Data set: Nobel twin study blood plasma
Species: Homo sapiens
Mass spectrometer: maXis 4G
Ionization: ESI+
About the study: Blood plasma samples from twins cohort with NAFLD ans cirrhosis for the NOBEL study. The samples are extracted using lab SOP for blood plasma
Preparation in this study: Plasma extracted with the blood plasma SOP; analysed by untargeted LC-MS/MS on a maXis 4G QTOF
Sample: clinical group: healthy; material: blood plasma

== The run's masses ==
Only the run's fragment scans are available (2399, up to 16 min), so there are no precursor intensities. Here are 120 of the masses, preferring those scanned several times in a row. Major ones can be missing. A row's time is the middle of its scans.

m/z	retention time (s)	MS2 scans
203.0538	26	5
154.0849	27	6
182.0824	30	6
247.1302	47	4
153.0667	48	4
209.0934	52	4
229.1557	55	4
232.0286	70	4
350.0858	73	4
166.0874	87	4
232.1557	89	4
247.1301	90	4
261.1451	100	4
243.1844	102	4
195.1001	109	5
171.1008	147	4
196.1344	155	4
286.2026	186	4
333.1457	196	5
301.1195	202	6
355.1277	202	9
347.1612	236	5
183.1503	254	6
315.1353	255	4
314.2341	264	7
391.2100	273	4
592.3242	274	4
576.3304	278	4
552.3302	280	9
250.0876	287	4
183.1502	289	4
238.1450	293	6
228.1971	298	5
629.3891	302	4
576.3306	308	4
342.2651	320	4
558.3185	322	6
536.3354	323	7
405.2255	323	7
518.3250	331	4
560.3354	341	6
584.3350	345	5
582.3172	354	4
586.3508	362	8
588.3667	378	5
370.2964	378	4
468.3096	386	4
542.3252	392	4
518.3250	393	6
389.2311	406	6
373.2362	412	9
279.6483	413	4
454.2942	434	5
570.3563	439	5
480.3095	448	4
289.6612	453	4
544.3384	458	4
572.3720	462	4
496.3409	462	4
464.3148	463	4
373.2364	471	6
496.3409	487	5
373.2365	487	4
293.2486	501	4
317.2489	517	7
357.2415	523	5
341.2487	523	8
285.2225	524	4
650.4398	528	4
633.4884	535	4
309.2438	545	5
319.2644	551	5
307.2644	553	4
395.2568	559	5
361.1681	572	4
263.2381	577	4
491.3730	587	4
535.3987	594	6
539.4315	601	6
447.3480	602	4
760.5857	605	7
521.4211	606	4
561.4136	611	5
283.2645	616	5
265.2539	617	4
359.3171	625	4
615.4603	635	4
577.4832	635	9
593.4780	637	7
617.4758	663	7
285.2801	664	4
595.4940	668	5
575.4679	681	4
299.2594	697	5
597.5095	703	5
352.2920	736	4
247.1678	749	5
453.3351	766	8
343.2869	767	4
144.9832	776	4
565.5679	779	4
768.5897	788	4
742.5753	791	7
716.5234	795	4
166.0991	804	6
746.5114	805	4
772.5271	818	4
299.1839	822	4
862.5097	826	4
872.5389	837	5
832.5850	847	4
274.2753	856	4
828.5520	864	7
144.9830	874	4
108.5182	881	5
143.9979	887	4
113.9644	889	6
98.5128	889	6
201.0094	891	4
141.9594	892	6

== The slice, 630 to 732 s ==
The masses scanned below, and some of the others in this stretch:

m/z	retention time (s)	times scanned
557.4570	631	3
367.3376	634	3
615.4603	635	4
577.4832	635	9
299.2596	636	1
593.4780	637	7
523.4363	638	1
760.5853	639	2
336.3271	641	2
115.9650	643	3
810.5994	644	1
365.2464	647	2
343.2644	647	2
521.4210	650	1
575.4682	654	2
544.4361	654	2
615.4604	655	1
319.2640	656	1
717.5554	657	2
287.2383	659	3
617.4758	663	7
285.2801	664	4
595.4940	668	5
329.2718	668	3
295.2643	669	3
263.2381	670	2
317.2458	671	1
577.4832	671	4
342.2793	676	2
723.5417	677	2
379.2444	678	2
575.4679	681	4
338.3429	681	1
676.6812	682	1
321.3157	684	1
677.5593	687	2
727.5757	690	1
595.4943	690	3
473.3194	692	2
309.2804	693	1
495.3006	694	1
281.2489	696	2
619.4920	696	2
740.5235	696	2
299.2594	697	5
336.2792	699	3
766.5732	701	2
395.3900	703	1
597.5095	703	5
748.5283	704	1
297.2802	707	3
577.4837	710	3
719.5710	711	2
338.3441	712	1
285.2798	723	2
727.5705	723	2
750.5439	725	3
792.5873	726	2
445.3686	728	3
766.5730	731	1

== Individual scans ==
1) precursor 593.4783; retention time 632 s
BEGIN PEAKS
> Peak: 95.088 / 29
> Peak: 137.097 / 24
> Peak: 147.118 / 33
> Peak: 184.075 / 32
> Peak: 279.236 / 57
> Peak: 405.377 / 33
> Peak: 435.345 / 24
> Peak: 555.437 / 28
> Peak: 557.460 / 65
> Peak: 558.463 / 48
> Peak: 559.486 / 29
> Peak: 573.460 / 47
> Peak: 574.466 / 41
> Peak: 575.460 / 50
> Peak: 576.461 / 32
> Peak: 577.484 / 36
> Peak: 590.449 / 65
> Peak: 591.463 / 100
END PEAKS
Neutral losses: 2 H2O to 557.460. Small ions: 147.118 C11H15+, 137.097 C9H13O+.

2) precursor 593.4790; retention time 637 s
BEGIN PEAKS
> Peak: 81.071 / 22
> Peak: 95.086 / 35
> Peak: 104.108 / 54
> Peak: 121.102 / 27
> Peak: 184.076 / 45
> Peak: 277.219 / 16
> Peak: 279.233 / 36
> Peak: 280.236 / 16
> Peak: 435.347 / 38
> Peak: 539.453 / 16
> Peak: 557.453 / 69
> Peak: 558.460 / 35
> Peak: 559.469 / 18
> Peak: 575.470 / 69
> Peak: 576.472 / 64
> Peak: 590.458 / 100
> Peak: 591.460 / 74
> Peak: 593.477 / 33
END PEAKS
Neutral losses: H2O to 575.470. Small ions: 121.102 C9H13+, 104.108 C5H14NO+, 95.086 C7H11+, 81.071 C6H9+. Commonly read as 104.108 (choline), though other structures fit.

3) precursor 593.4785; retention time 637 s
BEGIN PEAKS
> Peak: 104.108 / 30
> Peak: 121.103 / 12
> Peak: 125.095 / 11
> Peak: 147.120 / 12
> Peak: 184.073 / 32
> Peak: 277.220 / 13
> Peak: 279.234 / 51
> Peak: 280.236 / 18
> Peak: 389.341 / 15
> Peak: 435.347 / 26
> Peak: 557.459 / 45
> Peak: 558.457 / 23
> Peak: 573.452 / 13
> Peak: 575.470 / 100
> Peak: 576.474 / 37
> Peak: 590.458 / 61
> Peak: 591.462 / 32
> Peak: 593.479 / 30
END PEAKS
Neutral losses: H2O to 575.470, 2 H2O to 557.459. Small ions: 104.108 C5H14NO+. Commonly read as 104.108 (choline), though other structures fit.

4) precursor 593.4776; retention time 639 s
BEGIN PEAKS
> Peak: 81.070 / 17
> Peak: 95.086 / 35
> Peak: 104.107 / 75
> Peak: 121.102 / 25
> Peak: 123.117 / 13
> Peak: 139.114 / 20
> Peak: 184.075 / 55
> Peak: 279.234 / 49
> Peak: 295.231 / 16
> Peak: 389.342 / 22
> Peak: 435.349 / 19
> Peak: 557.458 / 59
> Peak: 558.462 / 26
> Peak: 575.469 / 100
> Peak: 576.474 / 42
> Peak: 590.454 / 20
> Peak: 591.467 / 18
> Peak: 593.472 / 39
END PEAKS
Neutral losses: H2O to 575.469, 2 H2O to 557.458. Small ions: 123.117 C9H15+, 121.102 C9H13+, 104.107 C5H14NO+, 95.086 C7H11+, 81.070 C6H9+. Commonly read as 104.107 (choline), though other structures fit.

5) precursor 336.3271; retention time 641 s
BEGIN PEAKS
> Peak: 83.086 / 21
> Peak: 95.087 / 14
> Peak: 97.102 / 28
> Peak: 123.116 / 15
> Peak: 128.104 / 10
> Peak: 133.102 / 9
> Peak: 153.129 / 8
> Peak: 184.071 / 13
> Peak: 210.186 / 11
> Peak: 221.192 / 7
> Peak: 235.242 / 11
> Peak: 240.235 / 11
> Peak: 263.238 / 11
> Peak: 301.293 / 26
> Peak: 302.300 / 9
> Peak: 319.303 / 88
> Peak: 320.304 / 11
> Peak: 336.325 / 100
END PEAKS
Ion formula probably C22H42NO+.
Fragment ions: 336.325 C22H42NO+ precursor; 319.303 C22H39O+ (loss of NH3); 302.300 C22H38+•; 263.238 C18H31O+ (loss of C4H11N); 235.242 C17H31+; 221.192 C15H25O+; 210.186 C13H24NO+; 153.129 C10H17O+; 133.102 C10H13+; 123.116 C9H15+; 97.102 C7H13+; 95.087 C7H11+; 83.086 C6H11+

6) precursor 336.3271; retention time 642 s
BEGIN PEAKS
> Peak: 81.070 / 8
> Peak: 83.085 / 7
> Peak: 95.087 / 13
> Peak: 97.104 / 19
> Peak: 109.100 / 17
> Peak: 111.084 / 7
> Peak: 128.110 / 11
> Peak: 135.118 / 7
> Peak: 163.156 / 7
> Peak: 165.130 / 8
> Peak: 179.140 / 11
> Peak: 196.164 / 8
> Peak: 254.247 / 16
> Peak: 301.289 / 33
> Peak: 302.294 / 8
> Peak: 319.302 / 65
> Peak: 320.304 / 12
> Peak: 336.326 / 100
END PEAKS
Likely the lipid FA 22:2 amide (C22H41NO, [M+H]+).
Fragment ions: 336.326 C22H42NO+ precursor; 319.302 C22H39O+ (loss of NH3); 301.289 C22H37+ (loss of H2O + NH3); 254.247 C16H32NO+ (loss of C6H10); 135.118 C10H15+; 95.087 C7H11+; 81.070 C6H9+

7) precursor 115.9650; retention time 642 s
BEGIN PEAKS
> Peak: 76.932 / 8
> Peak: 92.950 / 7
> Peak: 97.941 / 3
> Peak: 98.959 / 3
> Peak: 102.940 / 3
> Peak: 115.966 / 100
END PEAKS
Reads as inorganic or metal-containing ion. This scan alone may not settle the call.

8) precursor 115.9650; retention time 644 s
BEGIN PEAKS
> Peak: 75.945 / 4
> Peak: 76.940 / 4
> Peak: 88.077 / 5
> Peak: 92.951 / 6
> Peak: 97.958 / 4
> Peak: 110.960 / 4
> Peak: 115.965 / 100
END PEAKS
Reads as inorganic or metal-containing ion. This scan alone may not settle the call.

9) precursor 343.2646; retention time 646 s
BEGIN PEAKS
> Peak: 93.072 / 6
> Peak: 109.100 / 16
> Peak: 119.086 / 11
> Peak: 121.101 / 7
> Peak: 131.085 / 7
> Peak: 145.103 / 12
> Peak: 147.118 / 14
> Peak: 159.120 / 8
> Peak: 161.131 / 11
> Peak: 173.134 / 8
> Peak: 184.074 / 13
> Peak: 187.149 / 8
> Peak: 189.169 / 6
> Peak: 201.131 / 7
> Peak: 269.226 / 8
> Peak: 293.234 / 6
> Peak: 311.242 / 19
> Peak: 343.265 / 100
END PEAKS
Small ions: 173.134 C13H17+, 147.118 C11H15+, 145.103 C11H13+, 119.086 C9H11+.

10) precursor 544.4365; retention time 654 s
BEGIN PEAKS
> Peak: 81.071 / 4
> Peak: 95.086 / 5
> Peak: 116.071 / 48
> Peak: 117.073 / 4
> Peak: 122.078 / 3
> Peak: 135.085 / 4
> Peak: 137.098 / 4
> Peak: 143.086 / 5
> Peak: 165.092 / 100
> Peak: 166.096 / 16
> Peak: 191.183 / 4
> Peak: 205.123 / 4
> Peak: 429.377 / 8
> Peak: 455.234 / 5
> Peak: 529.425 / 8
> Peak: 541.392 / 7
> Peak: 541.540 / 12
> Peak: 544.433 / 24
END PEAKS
Likely formula C34H57NO4 ([M+H]+, ion C34H58NO4+).
Fragment ions: 544.433 C34H58NO4+ precursor; 429.377 C29H49O2+; 205.123 C13H17O2+; 165.092 C10H13O2+; 143.086 C11H11+; 116.071 C5H10NO2+; 95.086 C7H11+; 81.071 C6H9+

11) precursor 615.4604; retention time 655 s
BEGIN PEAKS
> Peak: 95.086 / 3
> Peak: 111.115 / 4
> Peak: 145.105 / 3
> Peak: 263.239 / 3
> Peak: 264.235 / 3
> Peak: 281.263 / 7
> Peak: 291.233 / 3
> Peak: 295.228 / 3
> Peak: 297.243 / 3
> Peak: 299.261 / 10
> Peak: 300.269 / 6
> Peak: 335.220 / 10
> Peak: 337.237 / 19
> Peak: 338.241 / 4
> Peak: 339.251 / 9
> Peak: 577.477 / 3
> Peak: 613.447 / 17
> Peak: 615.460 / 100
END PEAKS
Ion formula probably C36H64NaO6+. This scan alone may not settle the call.
Fragment ions: 615.460 C36H64NaO6+ precursor; 339.251 C18H36NaO4+; 335.220 C18H32NaO4+; 299.261 C18H35O3+; 263.239 C18H31O+; 95.086 C7H11+

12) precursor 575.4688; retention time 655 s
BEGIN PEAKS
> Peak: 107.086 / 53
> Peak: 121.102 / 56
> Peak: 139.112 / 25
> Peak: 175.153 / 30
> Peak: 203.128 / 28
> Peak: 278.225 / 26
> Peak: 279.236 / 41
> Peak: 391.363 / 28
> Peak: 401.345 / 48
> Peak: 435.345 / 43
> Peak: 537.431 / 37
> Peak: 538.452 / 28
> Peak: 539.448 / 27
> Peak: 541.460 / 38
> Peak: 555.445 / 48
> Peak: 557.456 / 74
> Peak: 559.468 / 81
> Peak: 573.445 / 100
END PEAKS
Neutral losses: 2 H2O to 539.448. Small ions: 121.102 C9H13+, 107.086 C8H11+.

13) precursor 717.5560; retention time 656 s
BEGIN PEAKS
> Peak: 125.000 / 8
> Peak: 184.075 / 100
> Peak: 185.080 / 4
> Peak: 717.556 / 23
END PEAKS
Ion formula probably C39H78N2O7P+.
Fragment ions: 717.556 C39H78N2O7P+ precursor; 184.075 C5H15NO4P+; 125.000 C2H6O4P+

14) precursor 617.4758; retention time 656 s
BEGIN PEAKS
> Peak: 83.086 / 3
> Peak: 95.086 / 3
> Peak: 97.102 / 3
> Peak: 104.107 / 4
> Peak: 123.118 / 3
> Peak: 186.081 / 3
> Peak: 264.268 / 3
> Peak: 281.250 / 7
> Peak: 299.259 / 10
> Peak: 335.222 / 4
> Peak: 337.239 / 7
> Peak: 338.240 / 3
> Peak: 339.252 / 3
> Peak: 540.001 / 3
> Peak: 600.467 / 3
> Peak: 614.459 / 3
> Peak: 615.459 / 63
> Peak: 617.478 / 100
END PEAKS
Ion formula probably C36H66NaO6+. This scan alone may not settle the call.

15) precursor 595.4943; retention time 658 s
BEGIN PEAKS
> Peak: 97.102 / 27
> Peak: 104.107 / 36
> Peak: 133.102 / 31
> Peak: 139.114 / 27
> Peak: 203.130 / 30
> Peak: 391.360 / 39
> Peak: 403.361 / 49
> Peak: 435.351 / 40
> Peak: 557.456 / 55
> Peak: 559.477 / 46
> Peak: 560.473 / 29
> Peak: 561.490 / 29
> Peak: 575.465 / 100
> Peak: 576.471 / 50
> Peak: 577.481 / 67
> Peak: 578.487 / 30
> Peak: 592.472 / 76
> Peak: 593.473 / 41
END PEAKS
Ion formula probably C36H67O6+. This scan alone may not settle the call.

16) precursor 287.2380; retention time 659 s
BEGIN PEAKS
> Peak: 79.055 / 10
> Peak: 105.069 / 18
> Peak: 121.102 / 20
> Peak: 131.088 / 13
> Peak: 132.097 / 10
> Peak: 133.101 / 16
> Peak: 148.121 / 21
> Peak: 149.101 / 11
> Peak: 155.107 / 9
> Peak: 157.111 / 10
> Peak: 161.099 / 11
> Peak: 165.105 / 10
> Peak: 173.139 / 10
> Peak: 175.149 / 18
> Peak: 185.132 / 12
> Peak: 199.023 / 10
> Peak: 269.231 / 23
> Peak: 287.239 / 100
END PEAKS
The ion is C20H31O+. May be an in-source fragment.

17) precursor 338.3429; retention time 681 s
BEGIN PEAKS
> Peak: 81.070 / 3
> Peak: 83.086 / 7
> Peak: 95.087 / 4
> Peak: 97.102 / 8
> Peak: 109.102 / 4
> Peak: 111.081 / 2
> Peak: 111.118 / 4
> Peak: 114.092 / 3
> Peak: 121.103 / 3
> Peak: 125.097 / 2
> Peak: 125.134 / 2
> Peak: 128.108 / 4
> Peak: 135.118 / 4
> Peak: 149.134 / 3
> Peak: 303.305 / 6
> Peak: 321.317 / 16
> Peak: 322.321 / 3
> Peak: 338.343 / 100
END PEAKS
The ion is C22H44NO+. Likely class: Fatty Acyls.
Fragment ions: 338.343 C22H44NO+ precursor; 321.317 C22H41O+ (loss of NH3); 303.305 C22H39+ (loss of H2O + NH3); 149.134 C11H17+; 135.118 C10H15+; 128.108 C7H14NO+; 125.134 C9H17+; 125.097 C8H13O+; 121.103 C9H13+; 114.092 C6H12NO+; 111.118 C8H15+; 111.081 C7H11O+; 109.102 C8H13+; 97.102 C7H13+; 95.087 C7H11+; 83.086 C6H11+; 81.070 C6H9+

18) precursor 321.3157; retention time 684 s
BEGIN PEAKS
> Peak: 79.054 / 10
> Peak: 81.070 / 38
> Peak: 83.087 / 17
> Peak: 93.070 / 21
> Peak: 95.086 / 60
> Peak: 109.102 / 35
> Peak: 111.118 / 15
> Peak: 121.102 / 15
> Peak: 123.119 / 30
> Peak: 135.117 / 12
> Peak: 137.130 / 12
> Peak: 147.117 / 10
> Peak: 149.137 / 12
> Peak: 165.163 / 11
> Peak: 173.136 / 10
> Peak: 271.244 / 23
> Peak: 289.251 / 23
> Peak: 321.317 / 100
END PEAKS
A weak lead: FOH 22:3, C22H40O, [M+H]+.
Fragment ions: 321.317 C22H41O+ precursor; 147.117 C11H15+; 135.117 C10H15+; 121.102 C9H13+; 111.118 C8H15+; 109.102 C8H13+; 95.086 C7H11+; 93.070 C7H9+; 83.087 C6H11+; 81.070 C6H9+; 79.054 C6H7+

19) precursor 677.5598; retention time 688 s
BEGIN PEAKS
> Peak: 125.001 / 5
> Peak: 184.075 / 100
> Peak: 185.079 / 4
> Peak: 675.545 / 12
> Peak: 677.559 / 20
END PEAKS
Likely formula C37H77N2O6P ([M+H]+, ion C37H78N2O6P+). Likely class: Sphingolipids.
Fragment ions: 677.559 C37H78N2O6P+ precursor; 184.075 C5H15NO4P+; 125.001 C2H6O4P+

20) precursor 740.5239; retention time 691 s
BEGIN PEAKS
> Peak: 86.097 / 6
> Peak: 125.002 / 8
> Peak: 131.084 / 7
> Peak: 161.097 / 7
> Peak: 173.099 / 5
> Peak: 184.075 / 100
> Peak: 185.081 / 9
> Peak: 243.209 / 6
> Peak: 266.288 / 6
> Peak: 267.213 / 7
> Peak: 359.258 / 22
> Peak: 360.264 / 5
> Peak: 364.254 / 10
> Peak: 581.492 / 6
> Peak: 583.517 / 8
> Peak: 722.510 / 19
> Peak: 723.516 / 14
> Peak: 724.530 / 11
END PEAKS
The ion is C41H75NO8P+.
Fragment ions: 359.258 C23H35O3+; 267.213 C20H27+; 184.075 C5H15NO4P+; 161.097 C11H13O+; 86.097 C5H12N+

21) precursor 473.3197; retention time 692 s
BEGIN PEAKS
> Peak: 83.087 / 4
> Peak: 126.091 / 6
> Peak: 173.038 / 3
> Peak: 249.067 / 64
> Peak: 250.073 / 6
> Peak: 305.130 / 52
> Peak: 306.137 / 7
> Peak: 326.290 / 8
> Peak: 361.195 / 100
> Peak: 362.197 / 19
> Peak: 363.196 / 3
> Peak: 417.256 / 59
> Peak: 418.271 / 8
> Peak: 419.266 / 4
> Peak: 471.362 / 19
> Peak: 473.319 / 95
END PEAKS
Likely formula C29H45O3P ([M+H]+, ion C29H46O3P+). Likely class: Benzene and substituted derivatives.
Structure candidates for C29H45O3P [M+H]+, most likely first: CC(C)(C)c1ccc(OP(C)(=O)Oc2ccc(C(C)(C)C)cc2C(C)(C)C)c(C(C)(C)C)c1 (0.25); bis(2,4-ditert-butylphenyl) methyl phosphite, COP(Oc1ccc(C(C)(C)C)cc1C(C)(C)C)Oc1ccc(C(C)(C)C)cc1C(C)(C)C (0.14); Cc1cc(C(C)(C)C)c(OP(O)Oc2ccc(C(C)(C)C)cc2C(C)(C)C)c(C(C)(C)C)c1 (0.11); other (0.50)
Fragment ions: 473.319 C29H46O3P+ precursor; 417.256 C25H38O3P+ (loss of C4H8); 361.195 C21H30O3P+; 305.130 C17H22O3P+; 249.067 C13H14O3P+

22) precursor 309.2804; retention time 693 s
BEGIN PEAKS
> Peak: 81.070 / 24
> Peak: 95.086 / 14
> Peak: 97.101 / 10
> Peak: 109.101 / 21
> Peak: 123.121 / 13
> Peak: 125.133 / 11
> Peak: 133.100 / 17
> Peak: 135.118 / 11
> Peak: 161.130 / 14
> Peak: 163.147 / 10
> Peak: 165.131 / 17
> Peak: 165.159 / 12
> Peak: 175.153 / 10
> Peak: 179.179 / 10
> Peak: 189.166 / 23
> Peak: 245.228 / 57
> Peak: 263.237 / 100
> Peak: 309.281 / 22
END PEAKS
Likely formula C20H36O2 ([M+H]+, ion C20H37O2+). Likely class: Fatty Acyls.
Fragment ions: 309.281 C20H37O2+ precursor; 263.237 C18H31O+ (loss of C2H6O); 245.228 C18H29+; 179.179 C13H23+; 135.118 C10H15+; 125.133 C9H17+; 109.101 C8H13+; 97.101 C7H13+; 95.086 C7H11+; 81.070 C6H9+

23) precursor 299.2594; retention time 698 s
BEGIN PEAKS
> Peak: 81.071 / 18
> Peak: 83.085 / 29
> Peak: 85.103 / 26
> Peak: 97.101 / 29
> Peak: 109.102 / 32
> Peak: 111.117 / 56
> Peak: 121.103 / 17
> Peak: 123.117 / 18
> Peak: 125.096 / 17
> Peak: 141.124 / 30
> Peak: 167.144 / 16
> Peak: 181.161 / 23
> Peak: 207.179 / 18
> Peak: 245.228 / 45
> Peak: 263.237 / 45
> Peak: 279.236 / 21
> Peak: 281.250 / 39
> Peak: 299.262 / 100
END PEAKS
The ion is C18H35O3+.
Fragment ions: 299.262 C18H35O3+ precursor; 281.250 C18H33O2+ (loss of H2O); 263.237 C18H31O+ (loss of 2 H2O); 245.228 C18H29+ (loss of 3 H2O); 167.144 C11H19O+; 125.096 C8H13O+; 123.117 C9H15+; 121.103 C9H13+; 111.117 C8H15+; 109.102 C8H13+; 97.101 C7H13+; 85.103 C6H13+; 83.085 C6H11+; 81.071 C6H9+

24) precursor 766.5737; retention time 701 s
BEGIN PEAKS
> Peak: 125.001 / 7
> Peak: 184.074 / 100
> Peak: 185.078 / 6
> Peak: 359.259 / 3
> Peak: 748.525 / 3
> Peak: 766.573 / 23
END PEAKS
[M+H]+ of PC O-36:5, C44H80NO7P (rule-based lipid annotation). Only the total of carbons and double bonds is known.
Fragment ions: 766.573 C44H81NO7P+ precursor; 184.074 C5H15NO4P+; 125.001 C2H6O4P+

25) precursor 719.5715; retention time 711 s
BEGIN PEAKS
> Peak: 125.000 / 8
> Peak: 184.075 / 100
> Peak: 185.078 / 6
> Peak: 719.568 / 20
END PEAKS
Likely formula C39H79N2O7P ([M+H]+, ion C39H80N2O7P+).
Fragment ions: 719.568 C39H80N2O7P+ precursor; 184.075 C5H15NO4P+; 125.000 C2H6O4P+

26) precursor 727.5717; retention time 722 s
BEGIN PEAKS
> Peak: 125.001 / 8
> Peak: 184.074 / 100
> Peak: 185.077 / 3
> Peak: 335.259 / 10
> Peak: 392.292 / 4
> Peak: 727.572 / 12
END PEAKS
Likely formula C41H79N2O6P ([M+H]+, ion C41H80N2O6P+). Likely class: Sphingolipids.
Fragment ions: 727.572 C41H80N2O6P+ precursor; 335.259 C21H35O3+; 184.074 C5H15NO4P+; 125.001 C2H6O4P+

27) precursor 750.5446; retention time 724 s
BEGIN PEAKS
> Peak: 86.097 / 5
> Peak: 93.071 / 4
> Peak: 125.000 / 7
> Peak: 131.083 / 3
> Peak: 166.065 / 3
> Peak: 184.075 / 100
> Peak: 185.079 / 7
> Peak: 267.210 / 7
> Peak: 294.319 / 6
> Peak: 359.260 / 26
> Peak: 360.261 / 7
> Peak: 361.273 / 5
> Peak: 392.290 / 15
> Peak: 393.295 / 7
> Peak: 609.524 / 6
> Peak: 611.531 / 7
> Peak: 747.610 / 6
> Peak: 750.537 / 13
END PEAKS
Ion formula probably C43H77NO7P+.
Fragment ions: 361.273 C23H37O3+; 359.260 C23H35O3+; 294.319 C20H40N+; 267.210 C13H32O3P+; 184.075 C5H15NO4P+; 125.000 C2H6O4P+; 86.097 C5H12N+

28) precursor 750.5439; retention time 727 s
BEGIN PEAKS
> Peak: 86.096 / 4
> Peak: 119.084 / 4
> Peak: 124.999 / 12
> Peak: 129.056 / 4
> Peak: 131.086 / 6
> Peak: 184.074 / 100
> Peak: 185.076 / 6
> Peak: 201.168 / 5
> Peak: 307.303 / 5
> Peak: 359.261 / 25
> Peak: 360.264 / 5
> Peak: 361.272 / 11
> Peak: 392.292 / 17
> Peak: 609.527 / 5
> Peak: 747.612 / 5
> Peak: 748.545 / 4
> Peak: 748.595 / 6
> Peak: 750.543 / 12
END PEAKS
The ion is C43H77NO7P+. Likely class: Glycerophospholipids.
Fragment ions: 750.543 C43H77NO7P+ precursor; 609.527 C41H69O3+; 392.292 C20H43NO4P+; 359.261 C23H35O3+; 307.303 C21H39O+; 184.074 C5H15NO4P+; 131.086 C10H11+

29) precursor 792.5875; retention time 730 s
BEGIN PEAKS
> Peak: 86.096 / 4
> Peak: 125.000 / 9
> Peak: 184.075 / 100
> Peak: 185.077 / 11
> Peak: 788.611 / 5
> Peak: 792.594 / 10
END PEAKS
ether phosphatidylcholine; PC O-38:6; C46H82NO7P; [M+H]+. Sum composition; the individual chains are not resolved.
Fragment ions: 792.594 C46H83NO7P+ precursor; 184.075 C5H15NO4P+; 125.000 C2H6O4P+

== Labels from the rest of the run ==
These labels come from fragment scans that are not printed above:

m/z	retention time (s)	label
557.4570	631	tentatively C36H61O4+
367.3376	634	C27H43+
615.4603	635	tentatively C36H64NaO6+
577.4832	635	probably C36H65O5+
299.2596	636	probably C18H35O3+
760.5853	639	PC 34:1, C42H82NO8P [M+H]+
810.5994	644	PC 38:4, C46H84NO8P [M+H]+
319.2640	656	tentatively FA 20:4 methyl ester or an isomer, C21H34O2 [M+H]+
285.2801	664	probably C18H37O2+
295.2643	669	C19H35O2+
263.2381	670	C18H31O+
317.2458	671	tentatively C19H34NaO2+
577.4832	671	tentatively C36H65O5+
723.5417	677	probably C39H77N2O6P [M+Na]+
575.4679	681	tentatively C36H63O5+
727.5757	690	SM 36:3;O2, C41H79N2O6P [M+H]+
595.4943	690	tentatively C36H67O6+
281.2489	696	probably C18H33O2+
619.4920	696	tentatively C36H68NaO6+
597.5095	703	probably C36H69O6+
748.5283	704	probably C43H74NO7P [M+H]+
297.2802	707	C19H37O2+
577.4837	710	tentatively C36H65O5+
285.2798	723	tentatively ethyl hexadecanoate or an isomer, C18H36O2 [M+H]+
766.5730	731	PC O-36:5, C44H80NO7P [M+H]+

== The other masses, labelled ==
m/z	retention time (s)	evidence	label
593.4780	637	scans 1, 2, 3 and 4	unknown
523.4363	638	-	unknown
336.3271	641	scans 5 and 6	likely FA 22:2 amide, C22H41NO [M+H]+, usually a lab contaminant
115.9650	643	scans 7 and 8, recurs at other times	probably an inorganic or metal-containing ion (perhaps background, or a peak's tail)
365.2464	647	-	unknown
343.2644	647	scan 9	unknown
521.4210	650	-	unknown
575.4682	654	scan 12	unknown
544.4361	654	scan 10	probably C34H57NO4 [M+H]+
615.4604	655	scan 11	tentatively C36H64NaO6+
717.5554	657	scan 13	tentatively C39H78N2O7P+
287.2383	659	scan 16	probably C20H31O+
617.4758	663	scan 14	tentatively C36H66NaO6+
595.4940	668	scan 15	tentatively C36H67O6+
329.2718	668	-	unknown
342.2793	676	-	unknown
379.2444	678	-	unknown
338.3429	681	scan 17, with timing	probably [M+NH4]+ of the molecule that gives 321.3157 (tentatively FOH 22:3)
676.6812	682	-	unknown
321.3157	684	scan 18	tentatively FOH 22:3, C22H40O [M+H]+
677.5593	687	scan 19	probably C37H77N2O6P [M+H]+
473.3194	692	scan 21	probably C29H45O3P [M+H]+
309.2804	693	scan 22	probably C20H36O2 [M+H]+
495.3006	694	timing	probably [M+Na]+ of the molecule that gives 473.3194 (C29H45O3P)
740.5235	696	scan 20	C41H75NO8P+
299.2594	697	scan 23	C18H35O3+
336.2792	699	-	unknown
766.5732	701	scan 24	PC O-36:5, C44H80NO7P [M+H]+
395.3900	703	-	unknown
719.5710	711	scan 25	probably C39H79N2O7P [M+H]+
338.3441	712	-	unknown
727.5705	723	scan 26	probably C41H79N2O6P [M+H]+
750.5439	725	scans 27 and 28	tentatively C43H77NO7P+
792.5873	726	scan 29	PC O-38:6, C46H82NO7P [M+H]+
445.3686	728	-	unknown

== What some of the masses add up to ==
- At 684 s, 2 masses probably come from one molecule, tentatively FOH 22:3 (C22H40O): 321.3157 [M+H]+ and 338.3429 [M+NH4]+.
- At 692 s, 2 masses probably come from one molecule, C29H45O3P: 473.3194 [M+H]+ and 495.3006 [M+Na]+.